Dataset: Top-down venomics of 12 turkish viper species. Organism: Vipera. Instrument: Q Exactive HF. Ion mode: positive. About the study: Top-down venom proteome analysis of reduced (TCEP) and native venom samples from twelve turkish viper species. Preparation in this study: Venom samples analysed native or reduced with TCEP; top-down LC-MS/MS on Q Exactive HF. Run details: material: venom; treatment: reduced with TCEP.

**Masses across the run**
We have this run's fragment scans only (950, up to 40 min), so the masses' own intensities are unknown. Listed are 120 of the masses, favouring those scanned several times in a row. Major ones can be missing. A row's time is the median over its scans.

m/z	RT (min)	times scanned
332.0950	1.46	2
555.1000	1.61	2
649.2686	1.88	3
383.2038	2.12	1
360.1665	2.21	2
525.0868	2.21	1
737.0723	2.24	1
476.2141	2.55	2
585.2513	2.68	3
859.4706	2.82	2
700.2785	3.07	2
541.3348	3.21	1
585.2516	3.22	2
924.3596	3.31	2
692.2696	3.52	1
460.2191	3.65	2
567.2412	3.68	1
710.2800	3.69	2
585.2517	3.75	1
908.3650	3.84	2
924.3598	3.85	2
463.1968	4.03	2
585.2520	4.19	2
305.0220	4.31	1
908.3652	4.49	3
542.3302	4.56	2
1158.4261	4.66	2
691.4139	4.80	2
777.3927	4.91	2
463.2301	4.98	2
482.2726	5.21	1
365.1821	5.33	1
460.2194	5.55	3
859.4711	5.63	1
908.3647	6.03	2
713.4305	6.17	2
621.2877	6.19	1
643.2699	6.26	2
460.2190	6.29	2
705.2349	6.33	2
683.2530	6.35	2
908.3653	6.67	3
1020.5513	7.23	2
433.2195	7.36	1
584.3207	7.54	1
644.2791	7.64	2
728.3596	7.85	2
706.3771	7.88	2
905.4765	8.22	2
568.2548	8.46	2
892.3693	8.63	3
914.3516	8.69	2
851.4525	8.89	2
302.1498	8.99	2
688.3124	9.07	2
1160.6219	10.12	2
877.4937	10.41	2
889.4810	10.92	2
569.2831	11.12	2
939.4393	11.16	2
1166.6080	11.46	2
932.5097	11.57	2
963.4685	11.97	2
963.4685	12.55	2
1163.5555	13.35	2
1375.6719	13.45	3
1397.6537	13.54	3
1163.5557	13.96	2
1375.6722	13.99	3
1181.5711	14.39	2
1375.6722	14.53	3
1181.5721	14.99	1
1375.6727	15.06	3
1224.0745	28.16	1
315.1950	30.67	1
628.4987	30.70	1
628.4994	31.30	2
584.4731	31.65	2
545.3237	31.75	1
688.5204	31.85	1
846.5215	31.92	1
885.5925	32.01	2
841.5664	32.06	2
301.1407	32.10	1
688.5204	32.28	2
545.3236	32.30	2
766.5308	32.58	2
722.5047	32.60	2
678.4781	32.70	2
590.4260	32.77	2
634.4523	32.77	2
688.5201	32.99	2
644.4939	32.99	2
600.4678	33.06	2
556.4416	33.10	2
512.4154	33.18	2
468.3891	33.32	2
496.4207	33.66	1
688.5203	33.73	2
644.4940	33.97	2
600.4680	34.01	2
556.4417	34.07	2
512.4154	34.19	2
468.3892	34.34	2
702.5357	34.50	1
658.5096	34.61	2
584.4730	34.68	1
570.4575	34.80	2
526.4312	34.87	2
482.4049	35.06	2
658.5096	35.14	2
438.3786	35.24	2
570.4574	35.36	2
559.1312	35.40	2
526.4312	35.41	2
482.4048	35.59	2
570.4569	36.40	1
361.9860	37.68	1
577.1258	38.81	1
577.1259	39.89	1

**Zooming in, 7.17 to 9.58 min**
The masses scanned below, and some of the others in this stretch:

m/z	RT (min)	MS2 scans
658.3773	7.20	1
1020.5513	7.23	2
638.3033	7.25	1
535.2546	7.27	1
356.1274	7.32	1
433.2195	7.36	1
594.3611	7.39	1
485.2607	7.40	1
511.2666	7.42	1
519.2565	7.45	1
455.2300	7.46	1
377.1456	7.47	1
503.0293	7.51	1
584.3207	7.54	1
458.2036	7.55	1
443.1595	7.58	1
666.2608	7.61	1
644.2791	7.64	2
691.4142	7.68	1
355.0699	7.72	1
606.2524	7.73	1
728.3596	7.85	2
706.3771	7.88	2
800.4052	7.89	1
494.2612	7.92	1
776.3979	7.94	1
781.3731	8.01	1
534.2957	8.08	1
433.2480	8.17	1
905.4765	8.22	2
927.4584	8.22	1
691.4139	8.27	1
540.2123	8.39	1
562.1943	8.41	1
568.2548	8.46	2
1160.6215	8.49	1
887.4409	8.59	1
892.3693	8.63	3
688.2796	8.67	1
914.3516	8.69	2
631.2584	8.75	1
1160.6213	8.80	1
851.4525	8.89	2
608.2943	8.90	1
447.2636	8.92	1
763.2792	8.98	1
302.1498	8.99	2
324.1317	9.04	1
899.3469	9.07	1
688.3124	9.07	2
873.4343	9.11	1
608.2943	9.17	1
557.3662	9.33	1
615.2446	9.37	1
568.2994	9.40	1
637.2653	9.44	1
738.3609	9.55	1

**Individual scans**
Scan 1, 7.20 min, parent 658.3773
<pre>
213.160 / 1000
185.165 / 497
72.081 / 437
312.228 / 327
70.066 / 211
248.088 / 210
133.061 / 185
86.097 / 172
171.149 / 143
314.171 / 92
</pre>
Small ions: 86.097 C5H12N+, 72.081 C4H10N+, 70.066 C4H8N+.

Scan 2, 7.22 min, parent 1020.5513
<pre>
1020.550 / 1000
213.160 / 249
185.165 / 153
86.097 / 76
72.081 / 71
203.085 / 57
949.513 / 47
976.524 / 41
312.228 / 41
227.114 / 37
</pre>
Small ions: 86.097 C5H12N+, 72.081 C4H10N+.

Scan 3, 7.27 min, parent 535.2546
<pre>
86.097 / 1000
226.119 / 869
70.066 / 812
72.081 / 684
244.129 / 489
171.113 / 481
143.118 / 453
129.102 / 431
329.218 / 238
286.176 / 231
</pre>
Small ions: 129.102 C6H13N2O+, 86.097 C5H12N+, 72.081 C4H10N+, 70.066 C4H8N+. Ranked ion formulas (unconfirmed): C29H35N4O6+, score 0.09.

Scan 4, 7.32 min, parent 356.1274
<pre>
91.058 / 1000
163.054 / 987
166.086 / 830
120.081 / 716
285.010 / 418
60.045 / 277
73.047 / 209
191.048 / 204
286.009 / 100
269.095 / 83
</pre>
Tentatively Ser-Cys-Phe, NC(CO)C(=O)NC(CS)C(=O)NC(Cc1ccccc1)C(=O)O or a related isomer (C15H21N3O5S, [M+H]+). Confidence 0.51. Likely class: Polypeptides.
Peaks:
m/z 60.045 C2H6NO+
m/z 91.058 C4H11S+
m/z 120.081 C8H10N+
m/z 163.054 C5H11N2O2S+
m/z 166.086 C9H12NO2+
m/z 191.048 C6H11N2O3S+
m/z 269.095 C12H17N2O3S+ loss of C3H5NO2

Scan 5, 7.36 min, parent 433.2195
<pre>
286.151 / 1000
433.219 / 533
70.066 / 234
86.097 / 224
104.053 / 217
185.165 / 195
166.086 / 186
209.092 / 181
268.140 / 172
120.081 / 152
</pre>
Likely formula C20H28N6O5 ([M+H]+, ion C20H29N6O5+). Confidence 0.83.
Candidates, with the chance of each:
N=C(N)NCCCC(NC(=O)C1CCC(=O)N1)C(=O)NC(Cc1ccccc1)C(=O)O as [M+H]+ (in silico), p=16%
Glu-Arg-Phe, NC(N)=NCCCC(NC(=O)C(N)CCC(=O)O)C(=O)NC(Cc1ccccc1)C(=O)O as [M+H-H2O]+, p=5%
none of these, p=79%
Peaks:
m/z 70.066 C4H8N+
m/z 86.097 C5H12N+
m/z 120.081 C8H10N+
m/z 166.086 C9H12NO2+
m/z 185.165 C10H21N2O+
m/z 209.092 C10H13N2O3+
m/z 268.140 C11H18N5O3+
m/z 286.151 C11H20N5O4+
m/z 433.219 precursor

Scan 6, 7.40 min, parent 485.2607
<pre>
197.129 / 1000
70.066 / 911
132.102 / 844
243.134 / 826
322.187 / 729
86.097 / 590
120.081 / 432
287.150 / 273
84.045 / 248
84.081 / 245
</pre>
Tentative composition C22H37N4O8+. Confidence 0.77.
Peaks:
m/z 70.066 C4H8N+
m/z 84.045 C4H6NO+
m/z 84.081 C5H10N+
m/z 86.097 C5H12N+
m/z 120.081 C8H10N+
m/z 132.102 C6H14NO2+
m/z 197.129 C10H17N2O2+
m/z 243.134 C11H19N2O4+
m/z 287.150 C14H23O6+
m/z 322.187 C14H28NO7+

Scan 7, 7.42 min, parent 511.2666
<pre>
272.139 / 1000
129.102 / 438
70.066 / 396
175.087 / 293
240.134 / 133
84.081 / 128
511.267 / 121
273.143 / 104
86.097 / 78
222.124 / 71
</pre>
Small ions: 129.102 C6H13N2O+, 86.097 C5H12N+, 84.081 C5H10N+, 70.066 C4H8N+. Ranked ion formulas (unconfirmed): C26H35N6O5+, score 0.14.

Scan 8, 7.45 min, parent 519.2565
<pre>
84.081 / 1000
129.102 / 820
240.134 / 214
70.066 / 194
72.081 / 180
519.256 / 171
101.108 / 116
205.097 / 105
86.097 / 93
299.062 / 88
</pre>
Likely formula C24H34N6O7 ([M+H]+, ion C24H35N6O7+). Confidence 0.78.
Peaks:
m/z 70.066 C4H8N+
m/z 72.081 C4H10N+
m/z 84.081 C5H10N+
m/z 86.097 C5H12N+
m/z 101.108 C5H13N2+
m/z 129.102 C6H13N2O+
m/z 205.097 C11H13N2O2+
m/z 240.134 C11H18N3O3+
m/z 519.256 precursor

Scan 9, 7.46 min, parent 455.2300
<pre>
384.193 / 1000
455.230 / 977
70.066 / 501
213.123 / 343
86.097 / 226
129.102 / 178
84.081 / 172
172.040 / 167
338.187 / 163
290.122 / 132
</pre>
Likely formula C19H36N4O5S ([M+Na]+, ion C19H36N4NaO5S+). This ion alone may not settle the call. Confidence 0.78.
Peaks:
m/z 70.066 C4H8N+
m/z 84.081 C5H10N+
m/z 86.097 C5H12N+
m/z 129.102 C6H13N2O+
m/z 213.123 C10H17N2O3+
m/z 290.122 C16H20NO2S+
m/z 338.187 C15H29N3NaO2S+
m/z 384.193 C16H31N3NaO4S+ loss of C3H5NO
m/z 455.230 precursor

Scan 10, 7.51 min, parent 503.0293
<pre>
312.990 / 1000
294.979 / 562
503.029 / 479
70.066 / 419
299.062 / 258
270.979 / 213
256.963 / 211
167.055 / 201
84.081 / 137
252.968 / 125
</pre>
Small ions: 84.081 C5H10N+, 70.066 C4H8N+.

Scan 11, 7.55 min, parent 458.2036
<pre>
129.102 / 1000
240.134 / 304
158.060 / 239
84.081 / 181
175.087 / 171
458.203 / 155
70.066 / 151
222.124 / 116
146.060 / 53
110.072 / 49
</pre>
Small ions: 84.081 C5H10N+, 70.066 C4H8N+.

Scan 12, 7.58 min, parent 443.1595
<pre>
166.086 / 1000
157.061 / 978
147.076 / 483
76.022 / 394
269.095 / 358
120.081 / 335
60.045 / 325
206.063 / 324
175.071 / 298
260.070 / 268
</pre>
Likely formula C18H26N4O7S ([M+H]+, ion C18H27N4O7S+). Confidence 0.82. Likely class: Polypeptides.
Candidates for C18H26N4O7S [M+H]+, with the chance of each:
NC(CO)C(=O)NC(CO)C(=O)NC(CS)C(=O)NC(Cc1ccccc1)C(=O)O (in silico), p=8%
NC(CS)C(=O)NC(CO)C(=O)NC(CO)C(=O)NC(Cc1ccccc1)C(=O)O (in silico), p=6%
none of these, p=86%
Peaks:
m/z 60.045 C2H6NO+
m/z 76.022 C2H6NS+
m/z 120.081 C8H10N+
m/z 147.076 C5H11N2O3+
m/z 157.061 C6H9N2O3+
m/z 166.086 C9H12NO2+
m/z 175.071 C6H11N2O4+
m/z 206.063 C11H12NOS+
m/z 260.070 C9H14N3O4S+
m/z 269.095 C12H17N2O3S+

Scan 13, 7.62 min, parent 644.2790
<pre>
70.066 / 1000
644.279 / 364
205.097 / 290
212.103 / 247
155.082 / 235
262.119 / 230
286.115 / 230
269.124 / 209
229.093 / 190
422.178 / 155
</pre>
Small ions: 70.066 C4H8N+. Ranked ion formulas (unconfirmed): C36H42N3O6S+, score 0.29.

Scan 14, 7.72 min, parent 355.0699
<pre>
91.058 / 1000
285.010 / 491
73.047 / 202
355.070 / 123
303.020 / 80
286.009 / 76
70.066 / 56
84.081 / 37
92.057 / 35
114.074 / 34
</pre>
Reads as siloxane background ion. Confidence 0.95.

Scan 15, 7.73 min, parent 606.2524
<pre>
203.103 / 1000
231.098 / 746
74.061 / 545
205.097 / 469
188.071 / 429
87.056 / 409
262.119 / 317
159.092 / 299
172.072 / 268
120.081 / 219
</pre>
Small ions: 172.072 C6H10N3O3+, 159.092 C10H11N2+, 120.081 C8H10N+, 87.056 C3H7N2O+, 74.061 C3H8NO+.

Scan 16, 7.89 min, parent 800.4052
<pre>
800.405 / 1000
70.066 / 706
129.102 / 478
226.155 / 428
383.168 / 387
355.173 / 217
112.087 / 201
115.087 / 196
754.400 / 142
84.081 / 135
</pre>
Losses from the precursor: CH2O2 to 754.400. Small ions: 129.102 C6H13N2O+, 115.087 C5H11N2O+, 112.087 C5H10N3+, 84.081 C5H10N+, 70.066 C4H8N+.

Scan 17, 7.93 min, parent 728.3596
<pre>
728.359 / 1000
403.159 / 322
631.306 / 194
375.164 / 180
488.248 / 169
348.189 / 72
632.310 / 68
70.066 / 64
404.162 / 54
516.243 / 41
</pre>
Likely formula C33H51N7O10 ([M+Na]+, ion C33H51N7NaO10+). This ion alone may not settle the call. Confidence 0.75.
Peaks:
m/z 70.066 C4H8N+
m/z 631.306 C28H44N6NaO9+ loss of C5H7NO
m/z 728.359 precursor

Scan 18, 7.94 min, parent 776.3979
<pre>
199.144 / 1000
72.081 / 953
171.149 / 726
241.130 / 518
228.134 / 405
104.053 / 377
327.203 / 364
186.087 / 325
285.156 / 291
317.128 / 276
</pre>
Small ions: 72.081 C4H10N+.

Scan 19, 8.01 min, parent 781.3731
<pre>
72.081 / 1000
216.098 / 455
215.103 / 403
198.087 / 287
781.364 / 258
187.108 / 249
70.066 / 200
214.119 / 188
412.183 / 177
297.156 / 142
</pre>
Small ions: 72.081 C4H10N+, 70.066 C4H8N+.

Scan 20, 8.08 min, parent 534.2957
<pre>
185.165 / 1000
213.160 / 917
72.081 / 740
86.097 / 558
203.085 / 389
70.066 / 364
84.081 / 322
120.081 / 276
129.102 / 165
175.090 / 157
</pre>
Small ions: 129.102 C6H13N2O+, 120.081 C8H10N+, 86.097 C5H12N+, 84.081 C5H10N+, 72.081 C4H10N+, 70.066 C4H8N+.

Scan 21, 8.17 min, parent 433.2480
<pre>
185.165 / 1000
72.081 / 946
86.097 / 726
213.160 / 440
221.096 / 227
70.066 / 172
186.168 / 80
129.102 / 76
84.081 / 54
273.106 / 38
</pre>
Likely formula C19H36N4O5S ([M+H]+, ion C19H37N4O5S+). Confidence 0.86. Likely class: Polypeptides.
Peaks:
m/z 70.066 C4H8N+
m/z 72.081 C4H10N+
m/z 84.081 C5H10N+
m/z 86.097 C5H12N+
m/z 129.102 C6H13N2O+
m/z 185.165 C10H21N2O+
m/z 213.160 C11H21N2O2+
m/z 221.096 C8H17N2O3S+

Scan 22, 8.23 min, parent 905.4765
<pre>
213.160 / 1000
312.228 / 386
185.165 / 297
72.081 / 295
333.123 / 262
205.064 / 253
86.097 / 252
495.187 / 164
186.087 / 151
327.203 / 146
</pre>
Small ions: 86.097 C5H12N+, 72.081 C4H10N+.

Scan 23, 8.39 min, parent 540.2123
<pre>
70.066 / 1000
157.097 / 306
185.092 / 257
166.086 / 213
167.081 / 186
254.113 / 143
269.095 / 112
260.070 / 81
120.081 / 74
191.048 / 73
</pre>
Tentative composition C23H34N5O8S+. Confidence 0.57.
Peaks:
m/z 70.066 C4H8N+
m/z 120.081 C8H10N+
m/z 157.097 C7H13N2O2+
m/z 166.086 C9H12NO2+
m/z 167.081 C8H11N2O2+
m/z 185.092 C8H13N2O3+

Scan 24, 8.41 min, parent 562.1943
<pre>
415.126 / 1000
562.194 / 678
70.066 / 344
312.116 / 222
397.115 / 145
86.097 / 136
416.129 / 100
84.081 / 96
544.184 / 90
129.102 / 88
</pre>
Small ions: 86.097 C5H12N+, 84.081 C5H10N+, 70.066 C4H8N+.

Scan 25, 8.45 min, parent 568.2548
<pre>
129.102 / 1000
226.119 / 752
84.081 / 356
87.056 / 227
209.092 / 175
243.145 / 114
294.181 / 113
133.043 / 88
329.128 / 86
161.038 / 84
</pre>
Small ions: 129.102 C6H13N2O+, 87.056 C3H7N2O+, 84.081 C5H10N+.

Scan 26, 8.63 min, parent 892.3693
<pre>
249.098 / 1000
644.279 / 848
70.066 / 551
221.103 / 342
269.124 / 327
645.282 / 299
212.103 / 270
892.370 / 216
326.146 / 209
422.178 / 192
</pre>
Small ions: 70.066 C4H8N+.

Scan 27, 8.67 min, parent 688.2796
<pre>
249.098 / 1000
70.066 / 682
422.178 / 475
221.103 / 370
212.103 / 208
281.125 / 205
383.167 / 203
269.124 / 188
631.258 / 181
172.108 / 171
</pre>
Tentative composition C28H38N11O10+. Confidence 0.65.
Peaks:
m/z 70.066 C4H8N+
m/z 172.108 C7H14N3O2+
m/z 212.103 C9H14N3O3+
m/z 631.258 C26H35N10O9+ loss of C2H3NO

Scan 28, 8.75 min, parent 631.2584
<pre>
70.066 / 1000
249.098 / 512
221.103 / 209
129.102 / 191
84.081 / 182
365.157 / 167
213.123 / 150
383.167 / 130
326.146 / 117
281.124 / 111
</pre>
Small ions: 129.102 C6H13N2O+, 84.081 C5H10N+, 70.066 C4H8N+.

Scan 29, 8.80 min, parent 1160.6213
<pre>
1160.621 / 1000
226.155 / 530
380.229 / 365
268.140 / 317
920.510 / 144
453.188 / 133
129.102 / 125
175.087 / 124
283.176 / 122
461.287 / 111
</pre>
Not annotated.

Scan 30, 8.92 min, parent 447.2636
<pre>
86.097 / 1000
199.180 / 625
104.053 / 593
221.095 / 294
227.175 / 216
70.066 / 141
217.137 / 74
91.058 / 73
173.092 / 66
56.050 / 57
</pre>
Likely formula C20H38N4O5S ([M+H]+, ion C20H39N4O5S+). Confidence 0.75.
Peaks:
m/z 56.050 C3H6N+
m/z 70.066 C4H8N+
m/z 86.097 C5H12N+
m/z 91.058 C4H11S+
m/z 104.053 C4H10NS+
m/z 173.092 C7H13N2O3+
m/z 199.180 C11H23N2O+
m/z 217.137 C10H21N2OS+
m/z 227.175 C12H23N2O2+

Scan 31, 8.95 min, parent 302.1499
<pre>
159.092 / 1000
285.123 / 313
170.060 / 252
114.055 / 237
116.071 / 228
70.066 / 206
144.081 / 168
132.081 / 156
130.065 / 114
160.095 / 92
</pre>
Level 3: C16H19N3O3 | [M+H]+ | trp-pro or isomer | NC(Cc1c[nH]c2ccccc12)C(=O)N1CCCC1C(=O)O. (Organic acids and derivatives > Carboxylic acids and derivatives).
Peaks:
m/z 132.081 C9H10N+
m/z 144.081 C10H10N+
m/z 159.092 C10H11N2+
m/z 170.060 C11H8NO+
m/z 285.123 C16H17N2O3+ loss of NH3

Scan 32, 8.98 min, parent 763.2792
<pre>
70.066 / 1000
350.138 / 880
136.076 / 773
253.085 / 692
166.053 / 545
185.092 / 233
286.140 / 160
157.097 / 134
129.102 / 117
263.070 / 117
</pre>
Small ions: 70.066 C4H8N+.

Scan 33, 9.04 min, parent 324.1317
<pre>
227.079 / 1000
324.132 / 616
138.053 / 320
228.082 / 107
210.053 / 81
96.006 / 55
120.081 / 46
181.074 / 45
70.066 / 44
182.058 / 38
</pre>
Elutes with scan 31, and together they fit one molecule, C16H19N3O3, as [M+H]+ there and [M+Na]+ here. From this scan alone: Tentatively prolyltryptophan, O=C(O)C(Cc1c[nH]c2ccccc12)NC(=O)C1CCCN1 or a related isomer (C16H19N3O3, [M+Na]+). Confidence 0.57. Likely class: Carboxylic acids and derivatives.
Peaks:
m/z 70.066 C4H8N+
m/z 96.006 C2H3NNaO2+
m/z 120.081 C8H10N+
m/z 138.053 C5H9NNaO2+
m/z 181.074 C10H10N2Na+
m/z 210.053 C11H9NNaO2+
m/z 227.079 C11H12N2NaO2+ loss of C5H7NO
m/z 324.132 precursor

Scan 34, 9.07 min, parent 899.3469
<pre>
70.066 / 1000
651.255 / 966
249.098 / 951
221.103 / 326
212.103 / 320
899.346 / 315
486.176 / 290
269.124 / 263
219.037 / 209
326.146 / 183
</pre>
Small ions: 70.066 C4H8N+.

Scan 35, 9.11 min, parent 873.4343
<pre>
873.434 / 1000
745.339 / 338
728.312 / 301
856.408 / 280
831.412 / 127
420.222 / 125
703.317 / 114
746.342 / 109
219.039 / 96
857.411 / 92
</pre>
Likely formula C40H58N12O9 ([M+Na]+, ion C40H58N12NaO9+). This ion alone may not settle the call. Confidence 0.82.
Peaks:
m/z 703.317 C33H44N8NaO8+
m/z 728.312 C34H43N9NaO8+
m/z 745.339 C34H46N10NaO8+
m/z 831.412 C39H56N10NaO9+ loss of CH2N2
m/z 856.408 C40H55N11NaO9+ loss of NH3
m/z 873.434 precursor

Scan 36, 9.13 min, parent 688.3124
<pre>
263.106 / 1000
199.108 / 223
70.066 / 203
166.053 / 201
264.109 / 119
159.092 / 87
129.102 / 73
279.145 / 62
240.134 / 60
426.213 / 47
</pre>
Small ions: 159.092 C10H11N2+, 70.066 C4H8N+.

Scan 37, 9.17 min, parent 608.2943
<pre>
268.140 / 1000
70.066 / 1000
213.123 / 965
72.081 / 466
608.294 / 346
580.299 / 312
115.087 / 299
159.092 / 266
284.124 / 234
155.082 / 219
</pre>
Likely formula C29H37N9O6 ([M+H]+, ion C29H38N9O6+). Confidence 0.84.
Candidates for C29H37N9O6 [M+H]+, with the chance of each:
N=C(N)NCCCC(NC(=O)C1CCC(=O)N1)C(=O)NC(Cc1c[nH]c2ccccc12)C(=O)N1CCCC1C(=O)N=CC=O (in silico), p=10%
none of these, p=90%
Peaks:
m/z 70.066 C4H8N+
m/z 72.081 C4H10N+
m/z 115.087 C5H11N2O+
m/z 155.082 C7H11N2O2+
m/z 159.092 C10H11N2+
m/z 213.123 C10H17N2O3+
m/z 268.140 C11H18N5O3+
m/z 284.124 C12H18N3O5+
m/z 580.299 C28H38N9O5+ loss of CO
m/z 608.294 precursor

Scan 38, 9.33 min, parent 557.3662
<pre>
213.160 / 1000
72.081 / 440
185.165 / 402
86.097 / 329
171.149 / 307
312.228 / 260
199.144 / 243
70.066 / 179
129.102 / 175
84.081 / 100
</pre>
Likely formula C26H48N6O7 ([M+H]+, ion C26H49N6O7+). Confidence 0.99.
Peaks:
m/z 70.066 C4H8N+
m/z 72.081 C4H10N+
m/z 84.081 C5H10N+
m/z 86.097 C5H12N+
m/z 129.102 C6H13N2O+
m/z 171.149 C9H19N2O+
m/z 185.165 C10H21N2O+
m/z 199.144 C10H19N2O2+
m/z 213.160 C11H21N2O2+
m/z 312.228 C16H30N3O3+

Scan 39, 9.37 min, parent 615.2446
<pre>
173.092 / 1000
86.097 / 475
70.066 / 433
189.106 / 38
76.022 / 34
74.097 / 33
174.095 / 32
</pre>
Small ions: 173.092 C7H13N2O3+, 86.097 C5H12N+, 70.066 C4H8N+.

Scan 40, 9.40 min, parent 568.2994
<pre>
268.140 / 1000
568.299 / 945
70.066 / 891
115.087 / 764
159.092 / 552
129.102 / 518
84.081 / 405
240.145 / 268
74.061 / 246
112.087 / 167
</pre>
Small ions: 159.092 C10H11N2+, 129.102 C6H13N2O+, 115.087 C5H11N2O+, 112.087 C5H10N3+, 84.081 C5H10N+, 74.061 C3H8NO+, 70.066 C4H8N+. Ranked ion formulas (unconfirmed): C29H43N3NaO7+, score 0.12.

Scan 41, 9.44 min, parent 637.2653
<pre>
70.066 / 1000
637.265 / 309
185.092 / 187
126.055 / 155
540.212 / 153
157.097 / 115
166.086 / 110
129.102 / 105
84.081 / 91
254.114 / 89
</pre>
Small ions: 129.102 C6H13N2O+, 126.055 C6H8NO2+, 84.081 C5H10N+, 70.066 C4H8N+.

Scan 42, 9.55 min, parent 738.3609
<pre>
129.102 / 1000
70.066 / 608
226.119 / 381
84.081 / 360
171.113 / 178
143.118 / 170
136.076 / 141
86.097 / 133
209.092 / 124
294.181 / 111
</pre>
Tentative composition C40H48N7O7+. Confidence 0.59.
Peaks:
m/z 70.066 C4H8N+
m/z 84.081 C5H10N+
m/z 86.097 C5H12N+
m/z 129.102 C6H13N2O+
m/z 136.076 C8H10NO+
m/z 143.118 C7H15N2O+
m/z 171.113 C8H15N2O2+
m/z 209.092 C10H13N2O3+
m/z 226.119 C10H16N3O3+
m/z 294.181 C15H24N3O3+

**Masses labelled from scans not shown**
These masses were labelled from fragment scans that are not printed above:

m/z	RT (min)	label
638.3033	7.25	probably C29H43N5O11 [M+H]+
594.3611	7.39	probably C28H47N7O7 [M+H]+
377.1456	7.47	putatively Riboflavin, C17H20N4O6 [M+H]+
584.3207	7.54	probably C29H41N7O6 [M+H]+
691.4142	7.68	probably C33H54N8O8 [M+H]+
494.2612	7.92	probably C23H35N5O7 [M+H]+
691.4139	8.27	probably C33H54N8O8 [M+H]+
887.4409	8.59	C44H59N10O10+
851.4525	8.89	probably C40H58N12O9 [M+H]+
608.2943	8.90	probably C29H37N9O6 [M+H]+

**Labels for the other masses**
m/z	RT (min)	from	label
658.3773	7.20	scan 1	unassigned
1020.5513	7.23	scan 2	unassigned
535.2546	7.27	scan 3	unassigned
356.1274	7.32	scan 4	tentatively Ser-Cys-Phe or an isomer, C15H21N3O5S [M+H]+
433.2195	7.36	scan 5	probably C20H28N6O5 [M+H]+
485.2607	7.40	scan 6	tentatively C22H37N4O8+
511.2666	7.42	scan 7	unassigned
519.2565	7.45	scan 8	probably C24H34N6O7 [M+H]+
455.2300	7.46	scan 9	probably C19H36N4O5S [M+Na]+
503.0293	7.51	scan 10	unassigned
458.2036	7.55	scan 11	unassigned
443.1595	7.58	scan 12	probably C18H26N4O7S [M+H]+
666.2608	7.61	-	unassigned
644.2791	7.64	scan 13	unassigned
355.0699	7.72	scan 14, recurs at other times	probably a siloxane background ion (perhaps background, or a peak's tail)
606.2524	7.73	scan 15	unassigned
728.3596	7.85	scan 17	probably C33H51N7O10 [M+Na]+
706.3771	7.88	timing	probably [M+H]+ of the molecule that gives 728.3596 (C33H51N7O10)
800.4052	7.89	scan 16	unassigned
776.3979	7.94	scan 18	unassigned
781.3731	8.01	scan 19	unassigned
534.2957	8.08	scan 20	unassigned
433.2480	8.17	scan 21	probably C19H36N4O5S [M+H]+
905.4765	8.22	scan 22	unassigned
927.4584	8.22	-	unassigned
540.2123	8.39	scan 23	tentatively C23H34N5O8S+
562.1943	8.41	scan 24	unassigned
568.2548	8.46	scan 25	unassigned
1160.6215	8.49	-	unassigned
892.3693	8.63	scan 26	unassigned
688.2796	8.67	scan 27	tentatively C28H38N11O10+
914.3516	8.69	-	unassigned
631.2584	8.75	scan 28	unassigned
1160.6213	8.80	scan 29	unassigned
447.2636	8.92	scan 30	probably C20H38N4O5S [M+H]+
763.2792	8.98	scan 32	unassigned
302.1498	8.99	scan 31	tentatively trp-pro or an isomer, C16H19N3O3 [M+H]+
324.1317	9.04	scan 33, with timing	tentatively prolyltryptophan or an isomer, C16H19N3O3 [M+Na]+, though it may just be [M+Na]+ of the molecule that gives 302.1498 (tentatively trp-pro or an isomer)
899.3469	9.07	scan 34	unassigned
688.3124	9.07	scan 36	unassigned
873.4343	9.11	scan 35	probably C40H58N12O9 [M+Na]+
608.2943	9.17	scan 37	probably C29H37N9O6 [M+H]+
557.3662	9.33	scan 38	probably C26H48N6O7 [M+H]+
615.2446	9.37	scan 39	unassigned
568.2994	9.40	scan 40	unassigned
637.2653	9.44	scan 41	unassigned
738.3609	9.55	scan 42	tentatively C40H48N7O7+

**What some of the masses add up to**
- At 7.85 min, 2 masses probably come from one molecule, C33H51N7O10: 728.3596 [M+Na]+ and 706.3771 [M+H]+.